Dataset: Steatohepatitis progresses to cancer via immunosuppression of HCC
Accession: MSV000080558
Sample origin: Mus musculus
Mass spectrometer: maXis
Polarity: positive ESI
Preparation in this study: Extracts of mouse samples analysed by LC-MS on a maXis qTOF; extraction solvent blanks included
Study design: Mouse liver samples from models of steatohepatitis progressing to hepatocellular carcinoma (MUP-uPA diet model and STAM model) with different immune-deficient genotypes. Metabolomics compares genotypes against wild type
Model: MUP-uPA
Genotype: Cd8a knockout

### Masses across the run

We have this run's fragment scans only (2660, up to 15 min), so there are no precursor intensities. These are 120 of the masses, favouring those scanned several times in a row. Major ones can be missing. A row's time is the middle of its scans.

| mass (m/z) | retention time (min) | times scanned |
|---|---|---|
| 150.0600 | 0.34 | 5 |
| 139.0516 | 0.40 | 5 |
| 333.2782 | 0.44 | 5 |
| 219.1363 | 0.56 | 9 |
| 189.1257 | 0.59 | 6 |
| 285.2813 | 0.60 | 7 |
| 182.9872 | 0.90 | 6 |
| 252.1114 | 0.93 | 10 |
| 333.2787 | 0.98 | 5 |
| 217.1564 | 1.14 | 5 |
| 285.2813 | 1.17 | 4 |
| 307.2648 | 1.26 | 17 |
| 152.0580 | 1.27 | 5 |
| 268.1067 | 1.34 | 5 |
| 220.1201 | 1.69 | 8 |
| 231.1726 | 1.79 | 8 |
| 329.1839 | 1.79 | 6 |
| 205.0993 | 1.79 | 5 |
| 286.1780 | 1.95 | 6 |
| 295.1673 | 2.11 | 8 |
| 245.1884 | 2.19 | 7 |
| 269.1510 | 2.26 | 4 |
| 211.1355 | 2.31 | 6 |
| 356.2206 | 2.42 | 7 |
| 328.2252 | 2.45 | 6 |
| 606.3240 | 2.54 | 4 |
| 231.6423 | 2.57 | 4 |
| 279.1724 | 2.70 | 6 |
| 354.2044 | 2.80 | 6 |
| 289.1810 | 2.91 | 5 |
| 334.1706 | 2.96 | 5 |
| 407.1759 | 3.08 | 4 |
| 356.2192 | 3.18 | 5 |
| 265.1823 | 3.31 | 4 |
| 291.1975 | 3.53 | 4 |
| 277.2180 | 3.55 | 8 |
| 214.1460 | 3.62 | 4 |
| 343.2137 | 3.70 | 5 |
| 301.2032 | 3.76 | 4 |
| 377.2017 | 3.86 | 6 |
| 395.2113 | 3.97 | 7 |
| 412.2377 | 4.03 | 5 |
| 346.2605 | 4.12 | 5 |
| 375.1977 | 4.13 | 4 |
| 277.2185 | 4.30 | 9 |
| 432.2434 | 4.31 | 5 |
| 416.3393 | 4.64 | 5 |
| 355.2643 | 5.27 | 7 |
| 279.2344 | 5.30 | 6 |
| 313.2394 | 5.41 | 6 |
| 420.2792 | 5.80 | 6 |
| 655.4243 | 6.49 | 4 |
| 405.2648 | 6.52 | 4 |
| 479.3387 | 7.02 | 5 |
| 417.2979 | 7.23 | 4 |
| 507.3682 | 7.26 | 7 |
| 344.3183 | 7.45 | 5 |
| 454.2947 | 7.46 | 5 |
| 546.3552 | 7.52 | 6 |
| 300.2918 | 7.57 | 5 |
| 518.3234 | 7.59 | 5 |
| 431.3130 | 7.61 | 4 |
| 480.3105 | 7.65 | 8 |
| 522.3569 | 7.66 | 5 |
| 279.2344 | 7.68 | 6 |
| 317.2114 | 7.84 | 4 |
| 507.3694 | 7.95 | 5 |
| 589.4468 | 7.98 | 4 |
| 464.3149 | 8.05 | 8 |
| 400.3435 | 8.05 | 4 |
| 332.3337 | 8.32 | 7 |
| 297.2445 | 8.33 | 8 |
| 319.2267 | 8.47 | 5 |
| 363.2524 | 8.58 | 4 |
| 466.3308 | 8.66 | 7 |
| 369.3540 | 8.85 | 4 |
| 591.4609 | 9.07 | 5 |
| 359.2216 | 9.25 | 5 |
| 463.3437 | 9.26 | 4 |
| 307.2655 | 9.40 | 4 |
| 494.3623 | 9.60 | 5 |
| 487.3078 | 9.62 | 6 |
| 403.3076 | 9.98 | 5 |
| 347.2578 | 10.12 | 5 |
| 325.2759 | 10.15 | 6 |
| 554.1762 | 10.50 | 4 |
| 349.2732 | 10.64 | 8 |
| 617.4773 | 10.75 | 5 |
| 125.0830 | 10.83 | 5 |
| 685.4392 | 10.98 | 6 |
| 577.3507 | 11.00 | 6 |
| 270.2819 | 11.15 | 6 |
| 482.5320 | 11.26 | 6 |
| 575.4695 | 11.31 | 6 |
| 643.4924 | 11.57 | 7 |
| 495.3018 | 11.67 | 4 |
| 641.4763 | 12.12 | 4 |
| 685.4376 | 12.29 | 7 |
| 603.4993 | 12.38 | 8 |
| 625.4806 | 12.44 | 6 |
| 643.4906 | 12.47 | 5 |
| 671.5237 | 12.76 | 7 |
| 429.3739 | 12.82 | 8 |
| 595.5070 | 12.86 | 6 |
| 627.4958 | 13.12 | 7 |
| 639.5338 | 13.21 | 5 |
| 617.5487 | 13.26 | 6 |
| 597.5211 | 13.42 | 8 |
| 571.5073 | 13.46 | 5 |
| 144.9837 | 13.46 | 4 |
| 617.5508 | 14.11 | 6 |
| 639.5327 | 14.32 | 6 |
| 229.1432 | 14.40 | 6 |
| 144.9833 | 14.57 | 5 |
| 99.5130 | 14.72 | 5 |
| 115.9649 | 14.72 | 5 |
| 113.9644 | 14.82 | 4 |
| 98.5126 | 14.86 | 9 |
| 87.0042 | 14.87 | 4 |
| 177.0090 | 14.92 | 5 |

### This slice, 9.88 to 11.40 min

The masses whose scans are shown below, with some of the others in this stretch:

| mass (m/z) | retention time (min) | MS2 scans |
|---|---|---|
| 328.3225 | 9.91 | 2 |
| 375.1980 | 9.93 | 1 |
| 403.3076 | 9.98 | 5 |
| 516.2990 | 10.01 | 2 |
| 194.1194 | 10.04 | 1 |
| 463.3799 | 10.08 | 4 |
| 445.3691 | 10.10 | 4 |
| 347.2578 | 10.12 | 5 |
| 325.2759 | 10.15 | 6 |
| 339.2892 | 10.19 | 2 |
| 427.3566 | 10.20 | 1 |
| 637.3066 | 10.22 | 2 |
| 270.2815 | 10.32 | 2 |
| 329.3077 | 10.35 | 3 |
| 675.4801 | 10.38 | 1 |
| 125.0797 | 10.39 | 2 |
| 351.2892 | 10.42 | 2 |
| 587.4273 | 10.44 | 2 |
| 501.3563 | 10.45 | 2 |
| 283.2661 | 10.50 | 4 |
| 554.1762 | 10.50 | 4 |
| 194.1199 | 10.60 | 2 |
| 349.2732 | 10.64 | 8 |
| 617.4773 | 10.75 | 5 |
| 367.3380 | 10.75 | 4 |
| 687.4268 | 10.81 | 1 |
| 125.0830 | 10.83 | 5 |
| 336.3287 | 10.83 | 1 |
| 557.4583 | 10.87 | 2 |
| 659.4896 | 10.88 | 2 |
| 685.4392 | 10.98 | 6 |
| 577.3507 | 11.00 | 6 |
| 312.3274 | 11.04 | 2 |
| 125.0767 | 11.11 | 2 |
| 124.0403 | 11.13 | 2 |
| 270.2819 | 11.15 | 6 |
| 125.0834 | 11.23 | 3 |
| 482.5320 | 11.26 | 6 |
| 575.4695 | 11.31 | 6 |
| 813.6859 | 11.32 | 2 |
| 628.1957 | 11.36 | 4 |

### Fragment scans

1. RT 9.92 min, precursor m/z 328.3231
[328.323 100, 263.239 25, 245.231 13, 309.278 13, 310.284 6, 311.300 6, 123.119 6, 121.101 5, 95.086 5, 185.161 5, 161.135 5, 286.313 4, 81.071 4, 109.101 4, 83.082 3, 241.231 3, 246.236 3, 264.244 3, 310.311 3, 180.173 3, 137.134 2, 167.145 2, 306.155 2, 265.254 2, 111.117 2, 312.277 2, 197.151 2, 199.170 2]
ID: C20H42NO2+; most likely C20H41NO2 as [M+H]+. No structure assigned.

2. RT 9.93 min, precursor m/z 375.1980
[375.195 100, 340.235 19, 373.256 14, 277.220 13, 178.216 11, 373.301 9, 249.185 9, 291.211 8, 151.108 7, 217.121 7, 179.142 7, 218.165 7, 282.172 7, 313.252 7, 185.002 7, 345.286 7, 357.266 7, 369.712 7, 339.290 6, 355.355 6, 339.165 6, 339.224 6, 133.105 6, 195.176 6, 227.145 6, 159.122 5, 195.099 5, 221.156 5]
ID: Precursor loses HCl to 339.224, H3PO4 to 277.220.

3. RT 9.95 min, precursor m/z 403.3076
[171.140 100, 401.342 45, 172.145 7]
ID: Ion formula probably C22H43O6+. This scan alone may not settle the call. Some main peaks are unassigned, so the spectrum may be mixed.

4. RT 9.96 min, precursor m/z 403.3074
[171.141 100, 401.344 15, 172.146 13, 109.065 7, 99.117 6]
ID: Ion formula probably C22H43O6+. This scan alone may not settle the call. Some main peaks are unassigned, so the spectrum may be mixed.

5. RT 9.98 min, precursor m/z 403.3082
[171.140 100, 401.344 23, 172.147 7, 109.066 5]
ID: Ion formula probably C22H43O6+. This scan alone may not settle the call. Some main peaks are unassigned, so the spectrum may be mixed.

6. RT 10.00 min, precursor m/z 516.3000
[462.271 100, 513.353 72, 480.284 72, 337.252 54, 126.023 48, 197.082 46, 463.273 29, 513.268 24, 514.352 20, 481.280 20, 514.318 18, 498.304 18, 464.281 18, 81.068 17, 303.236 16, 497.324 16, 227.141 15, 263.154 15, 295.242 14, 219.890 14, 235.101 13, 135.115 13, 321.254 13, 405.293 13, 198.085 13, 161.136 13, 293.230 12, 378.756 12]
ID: Composition C26H46NO7S+; not identified further.

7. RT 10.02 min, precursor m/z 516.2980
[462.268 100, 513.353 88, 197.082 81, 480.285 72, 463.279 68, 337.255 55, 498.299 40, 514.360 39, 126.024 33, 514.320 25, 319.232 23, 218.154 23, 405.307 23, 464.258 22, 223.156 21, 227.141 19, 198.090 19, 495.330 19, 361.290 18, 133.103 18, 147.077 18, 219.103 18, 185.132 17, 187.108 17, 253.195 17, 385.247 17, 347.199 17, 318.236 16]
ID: Ion formula probably C26H46NO7S+. Estimated probability 0.82.
Fragment ions:
133.103 C7H17S+
185.132 C14H17+
197.082 C10H13O4+
198.090 C13H12NO+
218.154 C14H20NO+
227.141 C16H19O+
361.290 C24H41S+ loss of C2H5NO7
462.268 C26H40NO4S+ loss of 3 H2O
Ranked candidates for C26H45NO7S [M+H]+:
4% CC(CCC(=O)NCCS(=O)(=O)O)C1CCC2C3(O)CCC4CC(O)CCC4(C)C3CC(O)C12C
4% CC(CCC(=O)NCCS(=O)(=O)O)C1CCC2C3CC(O)C4CC(O)CCC4(C)C3CC(O)C12C
4% taurohyocholic acid, CC(CCC(=O)NCCS(=O)(=O)O)C1CCC2C3C(O)C(O)C4CC(O)CCC4(C)C3CCC12C
88% other

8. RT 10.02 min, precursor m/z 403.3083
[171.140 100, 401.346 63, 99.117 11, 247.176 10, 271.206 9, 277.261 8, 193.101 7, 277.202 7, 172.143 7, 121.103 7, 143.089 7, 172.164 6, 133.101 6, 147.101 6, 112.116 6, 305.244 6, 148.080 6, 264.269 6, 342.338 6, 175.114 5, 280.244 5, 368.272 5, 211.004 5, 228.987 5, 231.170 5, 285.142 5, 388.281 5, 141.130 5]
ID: Tentatively Triethylene glycol bis(2-ethylhexanoate), CCCCC(CC)C(=O)OCCOCCOCCOC(=O)C(CC)CCCC or a related isomer (C22H42O6, [M+H]+). Estimated probability 0.61.
Fragment ions:
99.117 C7H15+
133.101 C10H13+
147.101 C7H15O3+
171.140 C10H19O2+
271.206 C19H27O+
277.202 C14H29O5+ loss of C8H14O
305.244 C20H33O2+
Ranked candidates for C22H42O6 [M+H]+:
43% Triethylene glycol bis(2-ethylhexanoate), CCCCC(CC)C(=O)OCCOCCOCCOC(=O)C(CC)CCCC
3% 2-[2-(2-octanoyloxyethoxy)ethoxy]ethyl octanoate, CCCCCCCC(=O)OCCOCCOCCOC(=O)CCCCCCC
54% other

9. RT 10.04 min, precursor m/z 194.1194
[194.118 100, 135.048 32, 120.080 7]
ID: Composition C11H16NO2+; not identified further. This scan alone may not settle the call.

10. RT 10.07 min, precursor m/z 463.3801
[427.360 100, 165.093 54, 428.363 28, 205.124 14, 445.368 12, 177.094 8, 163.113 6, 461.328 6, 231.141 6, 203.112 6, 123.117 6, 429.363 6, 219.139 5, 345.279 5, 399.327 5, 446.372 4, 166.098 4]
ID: Tentatively Cc1c(C)c2c(c(C)c1O)CCC(C)(CCCC(C)CCCC(C)(O)CCCC(C)(C)O)O2 or a related isomer (C29H50O4, [M+H]+). Estimated probability 0.51. Likely class: Prenol lipids.
Fragment ions:
123.117 C9H15+
163.113 C11H15O+
205.124 C13H17O2+
219.139 C14H19O2+
345.279 C23H37O2+ loss of C6H14O2
399.327 C27H43O2+
427.360 C29H47O2+ loss of 2 H2O
445.368 C29H49O3+ loss of H2O
Ranked candidates for C29H50O4 [M+H]+:
37% Cc1c(C)c2c(c(C)c1O)CCC(C)(CCCC(C)CCCC(C)(O)CCCC(C)(C)O)O2
10% CC1=C(C)C(=O)C(CCC(C)(O)CCCC(C)CCCC(C)CCCC(C)(C)O)=C(C)C1=O
9% Cc1c(C)c2c(c(C)c1O)CCC(C)(CCCC(C)CC(O)CC(C)CCCC(C)(C)O)O2
4% Cc1c(C)c2c(c(C)c1O)CC(O)C(C)(CCCC(C)CCCC(C)CCCC(C)CO)O2 (in silico)
40% other

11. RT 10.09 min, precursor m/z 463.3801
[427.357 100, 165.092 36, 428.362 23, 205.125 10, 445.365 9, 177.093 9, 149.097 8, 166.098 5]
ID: Tentatively Cc1c(C)c2c(c(C)c1O)CCC(C)(CCCC(C)CCCC(C)(O)CCCC(C)(C)O)O2 or a related isomer (C29H50O4, [M+H]+). Estimated probability 0.51. Likely class: Prenol lipids.
Fragment ions:
149.097 C10H13O+
165.092 C10H13O2+
427.357 C29H47O2+ loss of 2 H2O
445.365 C29H49O3+ loss of H2O
Ranked candidates for C29H50O4 [M+H]+:
37% Cc1c(C)c2c(c(C)c1O)CCC(C)(CCCC(C)CCCC(C)(O)CCCC(C)(C)O)O2
10% CC1=C(C)C(=O)C(CCC(C)(O)CCCC(C)CCCC(C)CCCC(C)(C)O)=C(C)C1=O
9% Cc1c(C)c2c(c(C)c1O)CCC(C)(CCCC(C)CC(O)CC(C)CCCC(C)(C)O)O2
4% Cc1c(C)c2c(c(C)c1O)CC(O)C(C)(CCCC(C)CCCC(C)CCCC(C)CO)O2 (in silico)
40% other

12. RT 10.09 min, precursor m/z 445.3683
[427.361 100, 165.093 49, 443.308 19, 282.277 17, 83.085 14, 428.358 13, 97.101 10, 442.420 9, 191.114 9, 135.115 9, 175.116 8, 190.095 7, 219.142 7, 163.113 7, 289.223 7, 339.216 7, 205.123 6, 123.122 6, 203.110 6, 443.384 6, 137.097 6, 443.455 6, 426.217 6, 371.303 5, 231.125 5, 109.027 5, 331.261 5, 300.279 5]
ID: Elutes with scan 10, and together they fit one molecule, C29H50O4, as [M+H]+ there and [M+H-H2O]+ here. That would make the ion C29H49O3+.

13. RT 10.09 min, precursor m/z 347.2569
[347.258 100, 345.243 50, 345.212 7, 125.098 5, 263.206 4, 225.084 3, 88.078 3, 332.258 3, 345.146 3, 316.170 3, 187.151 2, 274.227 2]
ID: Composition C20H36NaO3+; not identified further. This ion alone may not settle the call.

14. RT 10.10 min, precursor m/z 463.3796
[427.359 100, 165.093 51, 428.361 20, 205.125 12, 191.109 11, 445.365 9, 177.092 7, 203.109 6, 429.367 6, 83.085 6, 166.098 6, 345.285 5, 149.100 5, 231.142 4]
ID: Composition C29H51O4+; not identified further. This scan alone may not settle the call. Estimated probability 0.94.
Fragment ions:
83.085 C6H11+
177.092 C11H13O2+
427.359 C29H47O2+ loss of 2 H2O
445.365 C29H49O3+ loss of H2O

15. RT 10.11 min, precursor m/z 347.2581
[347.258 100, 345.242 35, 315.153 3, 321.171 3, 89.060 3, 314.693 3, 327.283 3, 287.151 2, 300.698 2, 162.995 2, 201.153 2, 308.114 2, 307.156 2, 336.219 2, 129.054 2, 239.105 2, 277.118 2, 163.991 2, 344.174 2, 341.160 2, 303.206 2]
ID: Ion formula probably C20H36NaO3+. This scan alone may not settle the call.

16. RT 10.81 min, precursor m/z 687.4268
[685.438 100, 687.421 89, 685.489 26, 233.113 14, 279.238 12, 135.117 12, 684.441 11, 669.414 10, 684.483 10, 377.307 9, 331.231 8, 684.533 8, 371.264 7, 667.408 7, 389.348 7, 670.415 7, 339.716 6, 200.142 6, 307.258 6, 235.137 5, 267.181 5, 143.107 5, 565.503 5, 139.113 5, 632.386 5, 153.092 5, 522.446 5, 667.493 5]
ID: Precursor loses H2O to 669.414. By mass alone: 135.117 C10H15+.

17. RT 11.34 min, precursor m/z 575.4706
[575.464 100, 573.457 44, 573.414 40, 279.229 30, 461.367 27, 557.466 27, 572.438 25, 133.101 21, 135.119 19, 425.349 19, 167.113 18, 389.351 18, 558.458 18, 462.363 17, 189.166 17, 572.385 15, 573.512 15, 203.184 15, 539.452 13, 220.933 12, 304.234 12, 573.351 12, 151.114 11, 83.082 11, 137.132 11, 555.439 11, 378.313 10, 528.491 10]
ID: Ion formula probably C36H63O5+. This scan alone may not settle the call.

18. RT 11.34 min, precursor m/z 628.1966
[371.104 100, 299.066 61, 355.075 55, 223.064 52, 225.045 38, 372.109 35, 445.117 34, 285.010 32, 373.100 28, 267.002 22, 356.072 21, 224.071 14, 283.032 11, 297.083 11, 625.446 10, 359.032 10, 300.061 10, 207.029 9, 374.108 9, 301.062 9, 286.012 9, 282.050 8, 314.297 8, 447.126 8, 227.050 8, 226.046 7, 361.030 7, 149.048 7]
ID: Reads as siloxane background ion. Estimated probability 0.95.

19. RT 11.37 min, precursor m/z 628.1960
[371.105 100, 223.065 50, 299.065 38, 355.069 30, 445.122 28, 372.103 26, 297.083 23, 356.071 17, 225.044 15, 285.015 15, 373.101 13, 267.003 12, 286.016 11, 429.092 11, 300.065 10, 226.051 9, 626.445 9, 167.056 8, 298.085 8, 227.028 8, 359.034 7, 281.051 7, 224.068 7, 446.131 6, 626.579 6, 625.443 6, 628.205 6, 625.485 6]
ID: Reads as siloxane background ion. Estimated probability 0.95.

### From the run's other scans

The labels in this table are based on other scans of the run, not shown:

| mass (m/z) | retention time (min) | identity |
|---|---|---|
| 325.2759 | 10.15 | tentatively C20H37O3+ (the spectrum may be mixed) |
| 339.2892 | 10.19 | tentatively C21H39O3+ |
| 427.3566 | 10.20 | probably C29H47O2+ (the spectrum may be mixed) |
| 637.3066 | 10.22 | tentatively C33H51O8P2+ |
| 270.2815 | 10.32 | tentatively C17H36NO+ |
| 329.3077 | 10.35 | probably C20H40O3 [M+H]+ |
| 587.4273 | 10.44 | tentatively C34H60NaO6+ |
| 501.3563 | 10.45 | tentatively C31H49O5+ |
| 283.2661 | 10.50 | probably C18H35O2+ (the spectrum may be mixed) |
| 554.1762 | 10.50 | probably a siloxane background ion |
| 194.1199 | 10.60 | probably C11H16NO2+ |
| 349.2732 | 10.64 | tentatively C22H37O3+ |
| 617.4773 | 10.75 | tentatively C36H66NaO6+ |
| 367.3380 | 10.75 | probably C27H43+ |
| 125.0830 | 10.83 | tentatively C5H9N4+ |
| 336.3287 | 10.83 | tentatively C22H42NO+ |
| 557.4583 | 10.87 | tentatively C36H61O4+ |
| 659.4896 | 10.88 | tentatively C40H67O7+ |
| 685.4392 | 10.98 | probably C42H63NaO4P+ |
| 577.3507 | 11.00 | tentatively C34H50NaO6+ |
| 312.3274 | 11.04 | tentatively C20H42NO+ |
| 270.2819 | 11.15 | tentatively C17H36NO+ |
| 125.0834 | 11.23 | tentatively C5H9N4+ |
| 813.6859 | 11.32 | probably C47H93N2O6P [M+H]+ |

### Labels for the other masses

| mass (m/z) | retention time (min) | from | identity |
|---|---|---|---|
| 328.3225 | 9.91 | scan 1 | probably C20H41NO2 [M+H]+ |
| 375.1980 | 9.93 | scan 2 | unassigned |
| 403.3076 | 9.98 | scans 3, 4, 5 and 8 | tentatively Triethylene glycol bis(2-ethylhexanoate) or an isomer, C22H42O6 [M+H]+, usually a lab contaminant |
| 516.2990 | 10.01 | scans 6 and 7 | probably C26H46NO7S+ |
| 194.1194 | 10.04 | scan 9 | probably C11H16NO2+ |
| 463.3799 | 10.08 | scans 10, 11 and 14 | tentatively Cc1c(C)c2c(c(C)c1O)CCC(C)(CCCC(C)CCCC(C)(O)CCCC(C)(C)O)O2 or an isomer, C29H50O4 [M+H]+ |
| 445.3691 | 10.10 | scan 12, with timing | probably [M+H-H2O]+ of the molecule that gives 463.3799 (C29H50O4) |
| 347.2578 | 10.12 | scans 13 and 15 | probably C20H36NaO3+ |
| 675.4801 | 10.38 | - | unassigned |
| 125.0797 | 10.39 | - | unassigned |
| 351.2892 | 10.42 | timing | probably [M+Na]+ of the molecule that gives 329.3077 (C20H40O3) |
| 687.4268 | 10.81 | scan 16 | unassigned |
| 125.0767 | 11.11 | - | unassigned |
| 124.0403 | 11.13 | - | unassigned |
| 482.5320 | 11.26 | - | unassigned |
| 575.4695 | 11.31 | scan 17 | tentatively C36H63O5+ |
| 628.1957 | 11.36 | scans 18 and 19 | probably a siloxane background ion |

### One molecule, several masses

- At 10.08 min, 2 masses probably come from one molecule, tentatively Cc1c(C)c2c(c(C)c1O)CCC(C)(CCCC(C)CCCC(C)(O)CCCC(C)(C)O)O2 or an isomer (C29H50O4): 463.3799 [M+H]+ and 445.3691 [M+H-H2O]+.
- At 10.35 min, 2 masses probably come from one molecule, C20H40O3: 329.3077 [M+H]+ and 351.2892 [M+Na]+.